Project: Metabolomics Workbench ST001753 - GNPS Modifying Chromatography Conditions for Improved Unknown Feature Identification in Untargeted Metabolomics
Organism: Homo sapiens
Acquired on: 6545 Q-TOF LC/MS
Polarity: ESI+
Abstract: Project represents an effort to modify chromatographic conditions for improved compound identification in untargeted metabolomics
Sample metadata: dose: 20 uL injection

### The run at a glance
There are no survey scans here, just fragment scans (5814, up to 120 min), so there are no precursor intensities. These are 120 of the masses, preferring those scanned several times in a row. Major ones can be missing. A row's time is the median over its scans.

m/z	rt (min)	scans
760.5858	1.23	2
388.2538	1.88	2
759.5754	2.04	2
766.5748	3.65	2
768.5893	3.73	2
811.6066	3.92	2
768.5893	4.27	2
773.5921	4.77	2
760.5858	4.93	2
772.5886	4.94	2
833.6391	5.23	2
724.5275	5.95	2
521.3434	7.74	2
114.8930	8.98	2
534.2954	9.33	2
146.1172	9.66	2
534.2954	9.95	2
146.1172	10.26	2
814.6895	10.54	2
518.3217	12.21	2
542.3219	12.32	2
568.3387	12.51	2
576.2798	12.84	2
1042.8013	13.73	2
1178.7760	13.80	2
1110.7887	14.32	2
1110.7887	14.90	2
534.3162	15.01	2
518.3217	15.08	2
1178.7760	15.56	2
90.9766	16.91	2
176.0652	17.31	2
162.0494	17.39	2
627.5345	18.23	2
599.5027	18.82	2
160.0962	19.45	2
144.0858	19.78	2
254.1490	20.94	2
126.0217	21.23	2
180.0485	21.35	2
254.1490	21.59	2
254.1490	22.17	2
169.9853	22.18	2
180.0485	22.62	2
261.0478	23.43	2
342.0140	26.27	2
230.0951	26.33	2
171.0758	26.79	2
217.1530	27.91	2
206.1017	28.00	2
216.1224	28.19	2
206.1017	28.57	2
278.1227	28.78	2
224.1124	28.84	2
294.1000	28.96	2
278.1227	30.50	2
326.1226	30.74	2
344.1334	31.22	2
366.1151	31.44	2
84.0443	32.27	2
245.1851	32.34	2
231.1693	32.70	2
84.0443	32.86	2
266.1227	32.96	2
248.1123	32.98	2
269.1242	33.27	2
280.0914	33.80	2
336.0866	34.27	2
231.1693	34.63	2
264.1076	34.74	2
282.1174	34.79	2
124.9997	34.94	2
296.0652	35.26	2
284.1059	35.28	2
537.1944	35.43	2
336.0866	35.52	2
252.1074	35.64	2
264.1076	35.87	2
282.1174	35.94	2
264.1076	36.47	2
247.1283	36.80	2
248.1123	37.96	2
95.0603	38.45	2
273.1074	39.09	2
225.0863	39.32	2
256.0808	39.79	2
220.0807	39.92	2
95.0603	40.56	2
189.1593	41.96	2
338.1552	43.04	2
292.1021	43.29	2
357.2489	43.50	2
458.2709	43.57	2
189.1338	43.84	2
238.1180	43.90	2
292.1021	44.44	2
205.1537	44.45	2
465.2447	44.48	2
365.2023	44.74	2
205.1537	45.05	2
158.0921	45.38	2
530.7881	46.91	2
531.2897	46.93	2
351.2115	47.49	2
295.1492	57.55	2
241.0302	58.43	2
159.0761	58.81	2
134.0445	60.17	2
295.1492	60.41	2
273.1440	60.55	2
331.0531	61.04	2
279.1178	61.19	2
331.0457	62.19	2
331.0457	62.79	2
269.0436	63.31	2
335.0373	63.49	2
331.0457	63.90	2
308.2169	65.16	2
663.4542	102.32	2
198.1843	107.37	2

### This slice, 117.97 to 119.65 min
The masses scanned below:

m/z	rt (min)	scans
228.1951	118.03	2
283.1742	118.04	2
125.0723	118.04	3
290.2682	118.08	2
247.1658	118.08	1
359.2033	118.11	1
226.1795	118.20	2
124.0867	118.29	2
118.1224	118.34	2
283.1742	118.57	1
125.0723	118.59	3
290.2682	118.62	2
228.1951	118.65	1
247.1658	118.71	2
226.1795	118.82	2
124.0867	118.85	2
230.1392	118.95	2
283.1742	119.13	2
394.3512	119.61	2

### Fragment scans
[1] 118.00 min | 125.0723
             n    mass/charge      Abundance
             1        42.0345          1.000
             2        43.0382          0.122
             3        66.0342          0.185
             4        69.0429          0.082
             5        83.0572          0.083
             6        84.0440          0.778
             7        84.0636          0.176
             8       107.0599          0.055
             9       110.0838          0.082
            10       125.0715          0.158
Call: Composition C6H9N2O+; not identified further. (p = 0.91).
Fragment ions:
- 125.0715 precursor
- 107.0599 C6H7N2+ loss of H2O
- 84.0440 C4H6NO+ loss of C2H3N
- 66.0342 C4H4N+ loss of C2H5NO
- 42.0345 C2H4N+ loss of C4H5NO

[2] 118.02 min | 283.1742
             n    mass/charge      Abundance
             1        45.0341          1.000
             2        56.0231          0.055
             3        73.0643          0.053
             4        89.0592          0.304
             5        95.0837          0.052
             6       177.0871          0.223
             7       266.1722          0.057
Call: Hexaethylene glycol, OCCOCCOCCOCCOCCOCCO or a close isomer (C12H26O7, [M+H]+). (p = 0.93).
Fragment ions:
- 89.0592 C4H9O2+
- 73.0643 C4H9O+
- 45.0341 C2H5O+
Chance of each structure for C12H26O7 [M+H]+:
- 0.47 Hexaethylene glycol, OCCOCCOCCOCCOCCOCCO
- 0.53 other

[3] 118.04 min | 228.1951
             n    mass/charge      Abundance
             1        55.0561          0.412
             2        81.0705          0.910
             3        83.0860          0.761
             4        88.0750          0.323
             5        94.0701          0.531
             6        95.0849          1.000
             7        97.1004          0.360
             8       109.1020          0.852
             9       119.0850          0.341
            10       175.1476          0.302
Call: Composition C13H26NO2+; not identified further. (p = 1.00).
Fragment ions:
- 175.1476 C13H19+ loss of 2 H2O + NH3
- 119.0850 C9H11+
- 109.1020 C8H13+
- 97.1004 C7H13+
- 95.0849 C7H11+
- 88.0750 C4H10NO+
- 83.0860 C6H11+
- 81.0705 C6H9+

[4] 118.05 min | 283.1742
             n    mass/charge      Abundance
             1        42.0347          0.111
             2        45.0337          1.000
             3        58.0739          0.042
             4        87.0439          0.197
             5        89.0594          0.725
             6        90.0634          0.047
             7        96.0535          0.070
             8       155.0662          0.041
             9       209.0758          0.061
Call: Hexaethylene glycol, OCCOCCOCCOCCOCCOCCO or a close isomer (C12H26O7, [M+H]+). (p = 0.92).
Fragment ions:
- 89.0594 C4H9O2+
- 87.0439 C4H7O2+
- 45.0337 C2H5O+
Chance of each structure for C12H26O7 [M+H]+:
- 0.46 Hexaethylene glycol, OCCOCCOCCOCCOCCOCCO
- 0.54 other

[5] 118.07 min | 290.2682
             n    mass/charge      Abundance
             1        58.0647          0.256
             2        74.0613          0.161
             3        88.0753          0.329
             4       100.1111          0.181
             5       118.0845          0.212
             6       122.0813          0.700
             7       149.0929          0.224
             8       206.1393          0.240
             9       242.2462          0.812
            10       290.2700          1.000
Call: Composition C16H36NO3+; not identified further. (p = 0.91).
Fragment ions:
- 290.2700 precursor
- 242.2462 C15H32NO+ loss of CH4O2
- 122.0813 C4H12NO3+
- 100.1111 C6H14N+
- 88.0753 C4H10NO+
- 58.0647 C3H8N+

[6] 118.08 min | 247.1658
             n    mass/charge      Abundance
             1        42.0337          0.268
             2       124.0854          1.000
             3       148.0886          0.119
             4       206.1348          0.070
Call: Composition C12H19N6+; not identified further. Another ion of the same compound would help confirm this. Much of the strong signal is not assigned to this ion.

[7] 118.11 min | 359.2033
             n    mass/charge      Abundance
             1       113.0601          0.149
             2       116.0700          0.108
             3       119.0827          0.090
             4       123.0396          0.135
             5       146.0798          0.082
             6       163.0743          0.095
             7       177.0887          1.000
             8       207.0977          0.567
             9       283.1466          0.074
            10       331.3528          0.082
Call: Small ions: 116.0700 C5H10NO2+, 113.0601 C6H9O2+.

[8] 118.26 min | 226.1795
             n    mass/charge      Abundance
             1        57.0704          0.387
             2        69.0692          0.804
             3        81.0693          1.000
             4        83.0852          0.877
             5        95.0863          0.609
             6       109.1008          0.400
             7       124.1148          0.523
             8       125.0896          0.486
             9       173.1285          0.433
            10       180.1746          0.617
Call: Composition C13H24NO2+; not identified further. (p = 1.00).
Fragment ions:
- 180.1746 C12H22N+ loss of CH2O2
- 109.1008 C8H13+
- 95.0863 C7H11+
- 83.0852 C6H11+
- 81.0693 C6H9+
- 69.0692 C5H9+
- 57.0704 C4H9+

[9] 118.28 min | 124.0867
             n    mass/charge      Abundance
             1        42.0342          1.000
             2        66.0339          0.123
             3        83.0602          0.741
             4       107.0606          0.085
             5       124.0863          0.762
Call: Composition C6H10N3+; not identified further. (p = 1.00).
Fragment ions:
- 124.0863 precursor
- 107.0606 C6H7N2+ loss of NH3
- 83.0602 C4H7N2+ loss of C2H3N
- 66.0339 C4H4N+ loss of C2H6N2
- 42.0342 C2H4N+ loss of C4H6N2

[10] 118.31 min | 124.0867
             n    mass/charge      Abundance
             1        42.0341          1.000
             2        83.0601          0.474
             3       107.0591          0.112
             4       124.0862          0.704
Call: Composition C6H10N3+; not identified further. (p = 1.00).
Fragment ions:
- 124.0862 precursor
- 83.0601 C4H7N2+ loss of C2H3N
- 42.0341 C2H4N+ loss of C4H6N2

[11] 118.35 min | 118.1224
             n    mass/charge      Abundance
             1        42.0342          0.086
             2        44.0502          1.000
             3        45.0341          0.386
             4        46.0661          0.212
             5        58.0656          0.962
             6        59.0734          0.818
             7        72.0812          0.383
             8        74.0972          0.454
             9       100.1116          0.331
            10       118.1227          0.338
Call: C6H15NO, [M+H]+: N,N-Diethylethanolamine or an isomer (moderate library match). CCN(CC)CCO.
Fragment ions:
- 118.1227 precursor
- 100.1116 C6H14N+ loss of H2O
- 74.0972 C4H12N+ loss of C2H4O
- 72.0812 C4H10N+ loss of C2H6O
- 58.0656 C3H8N+ loss of C3H8O
- 46.0661 C2H8N+ loss of C4H8O
- 45.0341 C2H5O+ loss of C4H11N
- 44.0502 C2H6N+ loss of C4H10O

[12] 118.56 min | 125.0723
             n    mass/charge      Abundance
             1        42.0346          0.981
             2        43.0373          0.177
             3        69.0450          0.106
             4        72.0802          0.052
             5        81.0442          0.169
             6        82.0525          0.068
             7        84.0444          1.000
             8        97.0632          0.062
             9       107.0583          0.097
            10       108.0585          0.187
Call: Composition C6H9N2O+; not identified further. (p = 0.91).
Fragment ions:
- 84.0444 C4H6NO+ loss of C2H3N
- 81.0442 C4H5N2+ loss of C2H4O
- 69.0450 C3H5N2+ loss of C3H4O
- 42.0346 C2H4N+ loss of C4H5NO

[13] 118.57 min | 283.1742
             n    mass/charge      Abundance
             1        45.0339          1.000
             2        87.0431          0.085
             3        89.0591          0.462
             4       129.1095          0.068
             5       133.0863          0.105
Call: Hexaethylene glycol, OCCOCCOCCOCCOCCOCCO or a close isomer (C12H26O7, [M+H]+). (p = 0.93).
Fragment ions:
- 133.0863 C6H13O3+
- 89.0591 C4H9O2+
- 87.0431 C4H7O2+
- 45.0339 C2H5O+
Chance of each structure for C12H26O7 [M+H]+:
- 0.47 Hexaethylene glycol, OCCOCCOCCOCCOCCOCCO
- 0.53 other

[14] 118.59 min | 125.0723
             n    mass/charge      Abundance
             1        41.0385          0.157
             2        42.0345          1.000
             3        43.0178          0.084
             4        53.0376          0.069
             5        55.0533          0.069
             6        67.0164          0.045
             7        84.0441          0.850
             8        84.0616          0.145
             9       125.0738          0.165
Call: Composition C6H9N2O+; not identified further. (p = 0.91).
Fragment ions:
- 84.0441 C4H6NO+ loss of C2H3N
- 55.0533 C4H7+ loss of C2H2N2O
- 53.0376 C4H5+ loss of C2H4N2O
- 43.0178 C2H3O+ loss of C4H6N2
- 42.0345 C2H4N+ loss of C4H5NO
- 41.0385 C3H5+ loss of C3H4N2O

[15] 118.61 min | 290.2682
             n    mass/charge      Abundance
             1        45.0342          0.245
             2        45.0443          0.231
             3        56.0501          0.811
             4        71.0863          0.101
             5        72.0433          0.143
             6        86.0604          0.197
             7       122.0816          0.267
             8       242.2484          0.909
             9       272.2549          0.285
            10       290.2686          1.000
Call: Composition C16H36NO3+; not identified further. (p = 0.95).
Fragment ions:
- 290.2686 precursor
- 242.2484 C15H32NO+ loss of CH4O2
- 122.0816 C4H12NO3+
- 86.0604 C4H8NO+
- 71.0863 C5H11+
- 56.0501 C3H6N+
- 45.0342 C2H5O+

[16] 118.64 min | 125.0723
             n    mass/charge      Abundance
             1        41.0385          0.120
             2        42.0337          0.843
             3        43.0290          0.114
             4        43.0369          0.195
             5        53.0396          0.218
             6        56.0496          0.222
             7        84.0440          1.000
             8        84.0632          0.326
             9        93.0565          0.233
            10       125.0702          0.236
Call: Composition C6H9N2O+; not identified further. (p = 0.91).
Fragment ions:
- 125.0702 precursor
- 84.0440 C4H6NO+ loss of C2H3N
- 56.0496 C3H6N+ loss of C3H3NO
- 42.0337 C2H4N+ loss of C4H5NO
- 41.0385 C3H5+ loss of C3H4N2O

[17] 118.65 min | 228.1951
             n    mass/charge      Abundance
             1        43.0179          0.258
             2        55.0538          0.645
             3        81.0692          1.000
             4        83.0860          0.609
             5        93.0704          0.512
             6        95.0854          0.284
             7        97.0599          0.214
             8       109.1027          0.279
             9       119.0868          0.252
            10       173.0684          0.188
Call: Composition C13H26NO2+; not identified further. (p = 0.95).
Fragment ions:
- 95.0854 C7H11+
- 93.0704 C7H9+
- 83.0860 C6H11+
- 81.0692 C6H9+
- 55.0538 C4H7+
- 43.0179 C2H3O+

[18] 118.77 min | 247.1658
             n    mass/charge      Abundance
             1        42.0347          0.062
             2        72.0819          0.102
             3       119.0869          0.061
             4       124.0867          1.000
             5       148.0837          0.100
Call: Best ion formula, uncertain: C12H19N6+. Another ion of the same compound would help confirm this. (p = 0.78).
Fragment ions:
- 124.0867 C6H10N3+
- 42.0347 C2H4N+

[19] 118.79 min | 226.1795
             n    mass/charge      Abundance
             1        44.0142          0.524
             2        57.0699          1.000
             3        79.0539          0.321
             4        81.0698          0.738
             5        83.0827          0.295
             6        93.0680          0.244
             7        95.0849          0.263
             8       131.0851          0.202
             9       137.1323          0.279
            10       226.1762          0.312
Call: Composition C13H24NO2+; not identified further. (p = 0.97).
Fragment ions:
- 137.1323 C10H17+ loss of C3H7NO2
- 131.0851 C10H11+
- 95.0849 C7H11+
- 81.0698 C6H9+
- 79.0539 C6H7+
- 57.0699 C4H9+

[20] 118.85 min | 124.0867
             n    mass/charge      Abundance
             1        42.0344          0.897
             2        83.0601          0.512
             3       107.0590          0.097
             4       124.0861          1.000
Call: Composition C6H10N3+; not identified further. (p = 1.00).
Fragment ions:
- 124.0861 precursor
- 83.0601 C4H7N2+ loss of C2H3N
- 42.0344 C2H4N+ loss of C4H6N2

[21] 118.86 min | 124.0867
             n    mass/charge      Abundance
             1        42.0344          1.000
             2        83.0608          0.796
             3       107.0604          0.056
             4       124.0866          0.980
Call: Composition C6H10N3+; not identified further. (p = 0.98).
Fragment ions:
- 124.0866 precursor
- 107.0604 C6H7N2+ loss of NH3
- 83.0608 C4H7N2+ loss of C2H3N
- 42.0344 C2H4N+ loss of C4H6N2

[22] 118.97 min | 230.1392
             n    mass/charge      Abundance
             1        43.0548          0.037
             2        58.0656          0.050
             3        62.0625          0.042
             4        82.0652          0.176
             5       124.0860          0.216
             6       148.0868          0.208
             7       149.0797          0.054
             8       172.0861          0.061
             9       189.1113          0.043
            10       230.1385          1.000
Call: Composition C12H16N5+; not identified further. (p = 0.94).
Fragment ions:
- 230.1385 precursor
- 172.0861 C10H10N3+ loss of C2H6N2
- 148.0868 C8H10N3+ loss of C4H6N2
- 124.0860 C6H10N3+
- 82.0652 C5H8N+
- 58.0656 C3H8N+
- 43.0548 C3H7+

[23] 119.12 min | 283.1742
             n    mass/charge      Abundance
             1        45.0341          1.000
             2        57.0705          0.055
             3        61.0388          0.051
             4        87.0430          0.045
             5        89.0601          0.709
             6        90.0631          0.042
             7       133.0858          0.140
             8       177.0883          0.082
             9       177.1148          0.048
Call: Hexaethylene glycol, OCCOCCOCCOCCOCCOCCO or a close isomer (C12H26O7, [M+H]+). (p = 0.95). Likely class: Organooxygen compounds.
Fragment ions:
- 133.0858 C6H13O3+
- 89.0601 C4H9O2+
- 87.0430 C4H7O2+
- 57.0705 C4H9+
- 45.0341 C2H5O+
Chance of each structure for C12H26O7 [M+H]+:
- 0.48 Hexaethylene glycol, OCCOCCOCCOCCOCCOCCO
- 0.52 other

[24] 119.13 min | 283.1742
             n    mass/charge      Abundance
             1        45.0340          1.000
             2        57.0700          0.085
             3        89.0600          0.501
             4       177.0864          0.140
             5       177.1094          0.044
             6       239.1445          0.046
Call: Hexaethylene glycol, OCCOCCOCCOCCOCCOCCO or a close isomer (C12H26O7, [M+H]+). (p = 0.94). Likely class: Organooxygen compounds.
Fragment ions:
- 89.0600 C4H9O2+
- 57.0700 C4H9+
- 45.0340 C2H5O+
Chance of each structure for C12H26O7 [M+H]+:
- 0.47 Hexaethylene glycol, OCCOCCOCCOCCOCCOCCO
- 0.53 other

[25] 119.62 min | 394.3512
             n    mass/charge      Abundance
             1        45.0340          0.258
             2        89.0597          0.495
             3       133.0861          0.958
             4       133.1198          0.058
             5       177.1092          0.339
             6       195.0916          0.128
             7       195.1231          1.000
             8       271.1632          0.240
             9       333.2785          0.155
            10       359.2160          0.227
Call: Likely formula C21H44O5 ([M+NH4]+, ion C21H48NO5+). (p = 0.90). Likely class: Organooxygen compounds.
Fragment ions:
- 195.1231 C8H19O5+
- 45.0340 C2H5O+
Chance of each structure for C21H44O5 [M+NH4]+:
- 0.16 2-[2-[2-(2-tridecoxyethoxy)ethoxy]ethoxy]ethanol, CCCCCCCCCCCCCOCCOCCOCCOCCO
- 0.03 CCCCCCCCCCCC(C)OCCOCCOCCOCCO (in silico)
- 0.81 other

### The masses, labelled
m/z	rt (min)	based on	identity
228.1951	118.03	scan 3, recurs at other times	C13H26NO2+ (perhaps background, or a peak's tail)
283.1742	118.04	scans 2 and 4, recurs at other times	Hexaethylene glycol or an isomer, C12H26O7 [M+H]+, usually a lab contaminant (perhaps background, or a peak's tail)
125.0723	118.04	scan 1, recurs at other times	C6H9N2O+ (perhaps background, or a peak's tail)
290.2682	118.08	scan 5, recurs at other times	C16H36NO3+ (perhaps background, or a peak's tail)
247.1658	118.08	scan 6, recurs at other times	probably C12H19N6+ (the spectrum may be mixed) (perhaps background, or a peak's tail)
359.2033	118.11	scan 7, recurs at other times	unassigned (perhaps background, or a peak's tail)
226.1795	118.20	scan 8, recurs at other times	C13H24NO2+ (perhaps background, or a peak's tail)
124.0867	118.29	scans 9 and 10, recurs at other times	C6H10N3+ (perhaps background, or a peak's tail)
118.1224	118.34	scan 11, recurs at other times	tentatively N,N-Diethylethanolamine or an isomer, C6H15NO [M+H]+, usually a lab contaminant (perhaps background, or a peak's tail)
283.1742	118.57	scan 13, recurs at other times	Hexaethylene glycol or an isomer, C12H26O7 [M+H]+, usually a lab contaminant (perhaps background, or a peak's tail)
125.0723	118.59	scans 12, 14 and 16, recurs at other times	C6H9N2O+ (perhaps background, or a peak's tail)
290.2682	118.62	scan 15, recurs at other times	C16H36NO3+ (perhaps background, or a peak's tail)
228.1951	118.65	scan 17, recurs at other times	C13H26NO2+ (perhaps background, or a peak's tail)
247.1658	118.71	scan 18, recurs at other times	tentatively C12H19N6+ (perhaps background, or a peak's tail)
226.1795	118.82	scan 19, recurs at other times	C13H24NO2+ (perhaps background, or a peak's tail)
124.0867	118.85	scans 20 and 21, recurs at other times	C6H10N3+ (perhaps background, or a peak's tail)
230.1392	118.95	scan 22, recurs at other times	C12H16N5+ (perhaps background, or a peak's tail)
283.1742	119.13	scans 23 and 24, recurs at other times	Hexaethylene glycol or an isomer, C12H26O7 [M+H]+, usually a lab contaminant (perhaps background, or a peak's tail)
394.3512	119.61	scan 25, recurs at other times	probably C21H44O5 [M+NH4]+ (perhaps background, or a peak's tail)